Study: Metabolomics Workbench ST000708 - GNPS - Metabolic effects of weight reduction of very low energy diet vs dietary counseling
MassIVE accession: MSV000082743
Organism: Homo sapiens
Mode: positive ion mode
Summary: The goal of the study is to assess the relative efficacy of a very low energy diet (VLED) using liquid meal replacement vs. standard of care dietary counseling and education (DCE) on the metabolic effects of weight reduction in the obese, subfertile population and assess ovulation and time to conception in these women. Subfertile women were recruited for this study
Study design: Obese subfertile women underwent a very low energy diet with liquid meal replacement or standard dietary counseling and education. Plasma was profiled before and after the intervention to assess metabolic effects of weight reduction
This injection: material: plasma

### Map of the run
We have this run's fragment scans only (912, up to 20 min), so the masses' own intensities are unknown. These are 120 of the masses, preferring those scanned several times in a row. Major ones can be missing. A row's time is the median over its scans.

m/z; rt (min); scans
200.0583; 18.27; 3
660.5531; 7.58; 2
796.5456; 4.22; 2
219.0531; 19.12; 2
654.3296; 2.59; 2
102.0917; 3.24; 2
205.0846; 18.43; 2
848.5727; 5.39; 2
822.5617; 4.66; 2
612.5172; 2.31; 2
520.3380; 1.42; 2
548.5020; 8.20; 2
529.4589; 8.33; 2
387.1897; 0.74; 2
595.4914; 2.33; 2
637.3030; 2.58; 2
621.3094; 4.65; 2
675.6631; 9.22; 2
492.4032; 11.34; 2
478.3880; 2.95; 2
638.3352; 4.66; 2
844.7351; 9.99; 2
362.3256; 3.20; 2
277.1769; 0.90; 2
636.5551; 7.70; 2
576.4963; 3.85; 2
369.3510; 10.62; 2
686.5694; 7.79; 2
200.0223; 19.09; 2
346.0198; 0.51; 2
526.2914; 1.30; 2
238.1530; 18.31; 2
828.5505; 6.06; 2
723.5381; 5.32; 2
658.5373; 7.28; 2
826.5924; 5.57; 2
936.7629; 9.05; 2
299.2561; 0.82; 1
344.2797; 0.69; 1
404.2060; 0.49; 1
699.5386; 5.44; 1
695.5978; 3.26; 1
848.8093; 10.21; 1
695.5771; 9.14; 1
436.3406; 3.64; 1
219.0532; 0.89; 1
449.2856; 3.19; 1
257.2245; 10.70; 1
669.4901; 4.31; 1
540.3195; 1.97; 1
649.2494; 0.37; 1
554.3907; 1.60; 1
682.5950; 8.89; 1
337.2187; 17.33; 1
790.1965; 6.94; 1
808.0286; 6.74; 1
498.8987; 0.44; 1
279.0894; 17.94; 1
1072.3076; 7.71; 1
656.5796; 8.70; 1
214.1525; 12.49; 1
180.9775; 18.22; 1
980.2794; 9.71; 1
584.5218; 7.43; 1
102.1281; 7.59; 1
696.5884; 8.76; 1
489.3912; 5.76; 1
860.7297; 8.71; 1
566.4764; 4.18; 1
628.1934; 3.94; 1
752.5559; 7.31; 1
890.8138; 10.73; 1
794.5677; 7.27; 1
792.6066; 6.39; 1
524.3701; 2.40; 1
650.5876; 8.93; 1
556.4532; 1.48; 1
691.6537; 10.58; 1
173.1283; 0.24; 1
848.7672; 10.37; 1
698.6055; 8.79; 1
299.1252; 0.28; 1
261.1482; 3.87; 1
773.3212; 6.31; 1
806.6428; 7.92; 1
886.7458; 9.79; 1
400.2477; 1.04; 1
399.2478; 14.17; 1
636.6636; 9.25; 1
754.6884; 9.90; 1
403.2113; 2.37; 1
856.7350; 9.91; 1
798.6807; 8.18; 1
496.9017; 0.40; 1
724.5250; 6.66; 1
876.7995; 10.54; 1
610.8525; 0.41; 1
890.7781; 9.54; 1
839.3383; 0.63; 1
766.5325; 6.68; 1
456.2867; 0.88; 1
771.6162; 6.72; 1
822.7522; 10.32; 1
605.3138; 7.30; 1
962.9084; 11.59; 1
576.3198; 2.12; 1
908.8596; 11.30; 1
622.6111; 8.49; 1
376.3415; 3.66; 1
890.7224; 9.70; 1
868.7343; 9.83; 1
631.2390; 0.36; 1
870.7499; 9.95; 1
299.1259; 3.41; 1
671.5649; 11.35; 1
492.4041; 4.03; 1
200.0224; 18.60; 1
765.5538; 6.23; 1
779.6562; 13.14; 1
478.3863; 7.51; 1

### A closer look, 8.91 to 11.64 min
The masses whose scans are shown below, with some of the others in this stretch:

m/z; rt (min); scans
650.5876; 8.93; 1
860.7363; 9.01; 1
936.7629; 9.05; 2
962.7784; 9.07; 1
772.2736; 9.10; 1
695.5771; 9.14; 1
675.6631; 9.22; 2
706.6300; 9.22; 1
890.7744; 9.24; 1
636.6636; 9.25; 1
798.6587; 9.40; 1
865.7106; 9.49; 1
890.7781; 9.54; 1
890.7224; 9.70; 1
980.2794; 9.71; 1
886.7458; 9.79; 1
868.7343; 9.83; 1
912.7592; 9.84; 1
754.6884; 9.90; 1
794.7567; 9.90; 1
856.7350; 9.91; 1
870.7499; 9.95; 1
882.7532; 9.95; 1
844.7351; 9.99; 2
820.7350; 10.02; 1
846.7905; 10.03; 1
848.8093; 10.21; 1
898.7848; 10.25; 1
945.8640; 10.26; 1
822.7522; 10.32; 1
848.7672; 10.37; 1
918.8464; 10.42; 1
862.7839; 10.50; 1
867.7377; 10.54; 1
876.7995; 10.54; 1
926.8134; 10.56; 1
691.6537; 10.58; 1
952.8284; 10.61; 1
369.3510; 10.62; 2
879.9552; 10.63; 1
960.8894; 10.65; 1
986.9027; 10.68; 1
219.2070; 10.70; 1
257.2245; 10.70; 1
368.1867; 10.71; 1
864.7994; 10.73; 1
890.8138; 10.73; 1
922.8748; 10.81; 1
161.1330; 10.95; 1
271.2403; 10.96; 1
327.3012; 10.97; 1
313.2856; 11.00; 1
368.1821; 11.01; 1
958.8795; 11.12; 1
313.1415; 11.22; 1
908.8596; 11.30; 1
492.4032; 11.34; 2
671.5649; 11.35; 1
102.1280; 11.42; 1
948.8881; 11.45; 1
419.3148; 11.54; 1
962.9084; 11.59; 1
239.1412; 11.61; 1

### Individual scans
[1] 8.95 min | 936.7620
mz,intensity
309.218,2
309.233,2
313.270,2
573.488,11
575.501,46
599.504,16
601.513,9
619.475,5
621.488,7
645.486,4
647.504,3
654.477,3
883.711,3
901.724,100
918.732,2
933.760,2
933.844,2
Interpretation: Best ion formula, uncertain: C59H102NO7+.
Annotated peaks: 901.724 C59H97O6+ (loss of H2O + NH3); 621.488 C41H65O4+; 575.501 C37H67O4+; 573.488 C37H65O4+

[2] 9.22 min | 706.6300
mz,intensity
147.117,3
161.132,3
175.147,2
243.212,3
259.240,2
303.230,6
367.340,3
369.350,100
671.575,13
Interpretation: Best ion formula, uncertain: C44H84NO5+. This ion alone may not settle the call.
Annotated peaks: 369.350 C27H45+; 303.230 C20H31O2+

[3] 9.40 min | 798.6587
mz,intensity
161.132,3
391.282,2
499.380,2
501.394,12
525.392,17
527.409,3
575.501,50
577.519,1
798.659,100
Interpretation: Best ion formula, uncertain: C50H88NO6+.
Annotated peaks: 798.659 precursor; 575.501 C37H67O4+; 527.409 C34H55O4+; 525.392 C34H53O4+; 501.394 C32H53O4+; 161.132 C12H17+

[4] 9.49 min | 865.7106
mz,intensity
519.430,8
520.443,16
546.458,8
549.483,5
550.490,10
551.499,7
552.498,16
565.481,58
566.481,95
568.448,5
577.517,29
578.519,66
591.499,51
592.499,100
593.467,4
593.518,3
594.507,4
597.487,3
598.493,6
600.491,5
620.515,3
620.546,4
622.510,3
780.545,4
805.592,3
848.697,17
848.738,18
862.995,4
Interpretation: Best ion formula, uncertain: C55H94NO6+. What was isolated is the M+1 isotope of that ion.

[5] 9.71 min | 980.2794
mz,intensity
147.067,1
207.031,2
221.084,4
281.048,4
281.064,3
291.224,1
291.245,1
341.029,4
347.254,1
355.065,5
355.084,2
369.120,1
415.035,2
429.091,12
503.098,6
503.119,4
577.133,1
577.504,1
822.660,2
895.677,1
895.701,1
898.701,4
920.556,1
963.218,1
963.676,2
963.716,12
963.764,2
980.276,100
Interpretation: Likely siloxane background ion. This scan alone may not settle the call.

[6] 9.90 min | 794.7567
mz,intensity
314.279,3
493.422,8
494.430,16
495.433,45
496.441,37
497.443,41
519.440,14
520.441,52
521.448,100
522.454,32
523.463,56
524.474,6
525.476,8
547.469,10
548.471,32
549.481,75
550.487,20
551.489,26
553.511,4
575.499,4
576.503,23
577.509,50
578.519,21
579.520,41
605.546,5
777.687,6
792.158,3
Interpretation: Best ion formula, uncertain: C50H100NO5+.

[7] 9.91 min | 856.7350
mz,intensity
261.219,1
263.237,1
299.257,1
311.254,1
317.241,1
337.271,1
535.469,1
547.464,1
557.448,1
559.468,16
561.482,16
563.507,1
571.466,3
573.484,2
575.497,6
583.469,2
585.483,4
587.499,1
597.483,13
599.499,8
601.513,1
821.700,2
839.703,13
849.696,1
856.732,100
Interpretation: Ion formula C54H98NO6+; adduct and structure open. Class: Glycerolipids.
Annotated peaks: 856.732 precursor; 821.700 C54H93O5+ (loss of H2O + NH3); 599.499 C39H67O4+; 597.483 C39H65O4+; 587.499 C38H67O4+; 585.483 C38H65O4+; 583.469 C38H63O4+; 573.484 C37H65O4+; 559.468 C36H63O4+; 535.469 C34H63O4+; 337.271 C21H37O3+

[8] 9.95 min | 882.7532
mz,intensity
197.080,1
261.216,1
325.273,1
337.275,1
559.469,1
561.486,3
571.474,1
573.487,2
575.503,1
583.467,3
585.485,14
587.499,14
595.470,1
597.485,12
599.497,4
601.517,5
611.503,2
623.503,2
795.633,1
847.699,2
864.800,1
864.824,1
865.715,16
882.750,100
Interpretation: Ion formula C56H100NO6+; adduct and structure open. Class: Glycerolipids.
Annotated peaks: 882.750 precursor; 623.503 C41H67O4+; 611.503 C40H67O4+; 601.517 C39H69O4+; 597.485 C39H65O4+; 587.499 C38H67O4+; 585.485 C38H65O4+; 583.467 C38H63O4+; 573.487 C37H65O4+; 571.474 C37H63O4+; 561.486 C36H65O4+; 559.469 C36H63O4+; 197.080 C10H13O4+

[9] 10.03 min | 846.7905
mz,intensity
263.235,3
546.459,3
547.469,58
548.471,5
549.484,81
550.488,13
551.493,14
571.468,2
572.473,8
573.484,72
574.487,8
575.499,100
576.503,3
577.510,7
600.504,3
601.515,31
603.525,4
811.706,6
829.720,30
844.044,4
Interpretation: Best ion formula, uncertain: C54H104NO5+.
Annotated peaks: 575.499 C37H67O4+; 549.484 C35H65O4+; 547.469 C35H63O4+

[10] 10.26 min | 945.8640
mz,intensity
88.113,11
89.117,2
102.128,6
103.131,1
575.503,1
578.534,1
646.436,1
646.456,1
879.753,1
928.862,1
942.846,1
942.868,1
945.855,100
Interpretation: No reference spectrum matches. No confident formula. Low-mass fragments fit 102.128 C6H16N+, 88.113 C5H14N+.

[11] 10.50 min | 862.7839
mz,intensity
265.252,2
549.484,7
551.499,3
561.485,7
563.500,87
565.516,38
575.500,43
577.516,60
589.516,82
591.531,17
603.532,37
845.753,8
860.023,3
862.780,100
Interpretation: Level 3: TG 51:2 | C54H100O6 | [M+NH4]+.
Annotated peaks: 862.780 precursor; 845.753 C54H101O6+ (loss of NH3); 603.532 C39H71O4+; 591.531 C38H71O4+; 589.516 C38H69O4+; 577.516 C37H69O4+; 575.500 C37H67O4+; 565.516 C36H69O4+; 563.500 C36H67O4+; 561.485 C36H65O4+; 549.484 C35H65O4+

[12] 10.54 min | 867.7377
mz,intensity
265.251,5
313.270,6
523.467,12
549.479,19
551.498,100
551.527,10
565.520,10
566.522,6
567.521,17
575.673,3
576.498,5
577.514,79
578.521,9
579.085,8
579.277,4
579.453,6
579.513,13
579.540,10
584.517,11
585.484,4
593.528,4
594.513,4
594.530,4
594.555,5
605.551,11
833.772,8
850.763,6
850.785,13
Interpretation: Comes out with scan 11, and the two masses fit one molecule, C54H100O6, as [M+NH4]+ there and [M+Na]+ here. The ion is then C54H100NaO6+.
Annotated peaks: 605.551 C39H73O4+; 584.517 C39H68O3+•; 579.513 C38H68NaO2+; 577.514 C35H70NaO4+; 565.520 C36H69O4+; 551.498 C33H68NaO4+; 523.467 C31H64NaO4+; 265.251 C18H33O+

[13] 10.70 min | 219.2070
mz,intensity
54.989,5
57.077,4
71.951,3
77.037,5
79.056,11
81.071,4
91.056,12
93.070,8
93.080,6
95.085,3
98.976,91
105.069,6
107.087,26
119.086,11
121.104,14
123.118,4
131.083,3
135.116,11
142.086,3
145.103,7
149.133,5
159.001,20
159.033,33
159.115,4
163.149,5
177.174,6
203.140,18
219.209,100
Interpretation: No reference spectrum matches. No confident formula.

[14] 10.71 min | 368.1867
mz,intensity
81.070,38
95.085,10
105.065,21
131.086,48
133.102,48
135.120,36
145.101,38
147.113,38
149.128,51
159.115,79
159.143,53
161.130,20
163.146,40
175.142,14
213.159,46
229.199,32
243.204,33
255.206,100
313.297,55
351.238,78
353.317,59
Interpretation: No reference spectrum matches. No confident formula. Low-mass fragments fit 149.128 C6H17N2O2+, 145.101 C11H13+, 133.102 C10H13+, 131.086 C10H11+, 105.065 C3H9N2O2+, 95.085 C7H11+, 81.070 C6H9+.

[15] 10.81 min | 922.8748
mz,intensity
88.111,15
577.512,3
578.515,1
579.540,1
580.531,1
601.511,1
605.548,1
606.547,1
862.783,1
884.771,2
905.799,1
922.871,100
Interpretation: Best ion formula, uncertain: C58H116NO6+. This scan alone may not settle the call.

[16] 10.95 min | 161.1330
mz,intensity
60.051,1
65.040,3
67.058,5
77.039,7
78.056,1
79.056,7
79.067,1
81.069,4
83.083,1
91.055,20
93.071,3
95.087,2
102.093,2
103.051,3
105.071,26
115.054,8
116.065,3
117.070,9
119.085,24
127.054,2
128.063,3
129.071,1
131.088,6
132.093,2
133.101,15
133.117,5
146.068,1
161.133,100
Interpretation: Best ion formula, uncertain: C12H17+. Possibly formed in the source.
Annotated peaks: 161.133 precursor; 133.101 C10H13+ (loss of C2H4); 119.085 C9H11+ (loss of C3H6); 117.070 C9H9+ (loss of C3H8); 93.071 C7H9+ (loss of C5H8); 91.055 C7H7+ (loss of C5H10); 81.069 C6H9+ (loss of C6H8); 77.039 C6H5+ (loss of C6H12)

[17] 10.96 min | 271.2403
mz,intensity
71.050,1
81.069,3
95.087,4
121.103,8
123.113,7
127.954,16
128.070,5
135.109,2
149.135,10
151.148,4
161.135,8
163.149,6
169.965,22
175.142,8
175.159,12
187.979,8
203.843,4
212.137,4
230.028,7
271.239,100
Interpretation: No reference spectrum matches. No confident formula. Low-mass fragments fit 163.149 C12H19+, 151.148 C11H19+, 81.069 C6H9+, 71.050 C4H7O+.

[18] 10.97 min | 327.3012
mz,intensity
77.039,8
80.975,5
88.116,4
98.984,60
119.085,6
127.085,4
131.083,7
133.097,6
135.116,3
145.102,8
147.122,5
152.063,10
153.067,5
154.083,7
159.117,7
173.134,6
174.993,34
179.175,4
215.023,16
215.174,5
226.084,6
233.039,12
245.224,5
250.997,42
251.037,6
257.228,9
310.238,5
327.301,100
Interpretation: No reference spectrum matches. No confident formula. Low-mass fragments fit 135.116 C10H15+, 133.097 C5H13N2O2+, 119.085 C9H11+, 77.039 C6H5+.

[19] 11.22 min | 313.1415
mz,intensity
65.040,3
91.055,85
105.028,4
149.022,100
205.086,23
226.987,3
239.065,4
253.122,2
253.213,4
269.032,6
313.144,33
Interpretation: [M+H]+ of C19H20O4; probably Benzyl butyl phthalate, CCCCOC(=O)c1ccccc1C(=O)OCc1ccccc1 or a near isomer. Class: Benzene and substituted derivatives.
Annotated peaks: 313.144 precursor; 205.086 C12H13O3+; 149.022 C8H5O3+; 91.055 C7H7+
Candidates for C19H20O4 [M+H]+, with the chance of each: Benzyl butyl phthalate, CCCCOC(=O)c1ccccc1C(=O)OCc1ccccc1 (0.45); other (0.55)

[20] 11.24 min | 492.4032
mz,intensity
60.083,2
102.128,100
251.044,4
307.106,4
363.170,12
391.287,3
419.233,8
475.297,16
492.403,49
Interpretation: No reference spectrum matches. Tentative formulas, best first: C30H54NO4+ 0.29. Low-mass fragments fit 102.128 C6H16N+.

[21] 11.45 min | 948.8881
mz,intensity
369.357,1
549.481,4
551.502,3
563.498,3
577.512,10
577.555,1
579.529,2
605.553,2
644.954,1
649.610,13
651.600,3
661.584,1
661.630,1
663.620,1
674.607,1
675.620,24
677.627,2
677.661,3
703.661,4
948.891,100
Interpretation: Ion formula C60H118NO6+; adduct and structure open. This scan alone may not settle the call.

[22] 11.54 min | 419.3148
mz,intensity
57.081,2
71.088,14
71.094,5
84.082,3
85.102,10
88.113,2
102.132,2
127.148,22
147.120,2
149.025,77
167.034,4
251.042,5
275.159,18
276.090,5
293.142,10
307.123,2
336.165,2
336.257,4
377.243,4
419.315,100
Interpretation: Best ion formula, uncertain: C26H43O4+. This spectrum alone may not be enough to confirm it.

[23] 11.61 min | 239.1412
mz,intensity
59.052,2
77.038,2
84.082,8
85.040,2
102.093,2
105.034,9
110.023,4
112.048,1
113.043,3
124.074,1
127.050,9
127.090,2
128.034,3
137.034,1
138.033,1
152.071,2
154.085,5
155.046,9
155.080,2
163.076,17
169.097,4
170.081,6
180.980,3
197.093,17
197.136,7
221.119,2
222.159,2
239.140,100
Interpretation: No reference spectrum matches. No confident formula. Low-mass fragments fit 128.034 C5H6NO3+, 85.040 C3H5N2O+, 77.038 C6H5+.

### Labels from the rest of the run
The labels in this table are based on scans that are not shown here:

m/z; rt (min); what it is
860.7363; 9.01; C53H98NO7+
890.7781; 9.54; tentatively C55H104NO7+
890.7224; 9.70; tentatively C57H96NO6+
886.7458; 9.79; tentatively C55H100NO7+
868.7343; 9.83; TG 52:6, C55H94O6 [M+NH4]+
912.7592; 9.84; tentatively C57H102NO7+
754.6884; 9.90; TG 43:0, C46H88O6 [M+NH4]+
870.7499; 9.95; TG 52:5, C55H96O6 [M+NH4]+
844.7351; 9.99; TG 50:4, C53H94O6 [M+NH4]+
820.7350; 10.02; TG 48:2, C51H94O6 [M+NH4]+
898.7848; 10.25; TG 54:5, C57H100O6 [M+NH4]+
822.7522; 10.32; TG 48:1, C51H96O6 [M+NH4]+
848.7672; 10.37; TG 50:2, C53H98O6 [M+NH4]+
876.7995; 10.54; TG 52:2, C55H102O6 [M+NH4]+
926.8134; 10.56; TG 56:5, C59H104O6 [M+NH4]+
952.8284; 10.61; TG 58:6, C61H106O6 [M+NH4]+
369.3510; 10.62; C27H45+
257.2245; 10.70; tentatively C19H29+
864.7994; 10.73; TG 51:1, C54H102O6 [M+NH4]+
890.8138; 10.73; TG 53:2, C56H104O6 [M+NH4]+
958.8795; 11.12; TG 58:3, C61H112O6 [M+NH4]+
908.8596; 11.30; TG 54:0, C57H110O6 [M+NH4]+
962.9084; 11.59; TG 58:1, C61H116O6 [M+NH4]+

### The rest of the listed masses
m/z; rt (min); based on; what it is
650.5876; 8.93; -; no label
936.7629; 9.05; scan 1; tentatively C59H102NO7+
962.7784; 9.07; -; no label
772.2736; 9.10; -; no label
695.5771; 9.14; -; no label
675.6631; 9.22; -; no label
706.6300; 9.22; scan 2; tentatively C44H84NO5+
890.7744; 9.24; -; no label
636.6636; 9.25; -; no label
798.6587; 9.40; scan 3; tentatively C50H88NO6+
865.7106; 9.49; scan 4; perhaps an isotope peak of C55H94NO6+
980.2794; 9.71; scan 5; probably a siloxane background ion
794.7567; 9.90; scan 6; tentatively C50H100NO5+
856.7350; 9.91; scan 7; C54H98NO6+
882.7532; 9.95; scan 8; C56H100NO6+
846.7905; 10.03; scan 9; tentatively C54H104NO5+
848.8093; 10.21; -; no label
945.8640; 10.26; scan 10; no label
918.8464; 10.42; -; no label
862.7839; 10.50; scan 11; TG 51:2, C54H100O6 [M+NH4]+
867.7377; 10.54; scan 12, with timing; probably [M+Na]+ of the molecule that gives 862.7839 (TG 51:2)
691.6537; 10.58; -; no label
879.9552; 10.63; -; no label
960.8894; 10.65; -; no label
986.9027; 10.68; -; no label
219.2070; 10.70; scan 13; no label
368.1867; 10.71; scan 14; no label
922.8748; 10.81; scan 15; tentatively C58H116NO6+
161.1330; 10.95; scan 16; tentatively C12H17+
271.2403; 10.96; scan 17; no label
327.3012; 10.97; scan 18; no label
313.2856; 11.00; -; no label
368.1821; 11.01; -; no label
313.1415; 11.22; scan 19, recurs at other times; likely Benzyl butyl phthalate or an isomer, C19H20O4 [M+H]+, usually a lab contaminant (perhaps background, or a peak's tail)
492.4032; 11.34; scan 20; no label
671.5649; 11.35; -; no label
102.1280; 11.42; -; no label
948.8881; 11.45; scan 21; probably C60H118NO6+
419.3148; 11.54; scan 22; tentatively C26H43O4+
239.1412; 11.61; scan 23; no label

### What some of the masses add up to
- At 10.50 min, 2 masses probably come from one molecule, TG 51:2 (C54H100O6): 862.7839 [M+NH4]+ and 867.7377 [M+Na]+.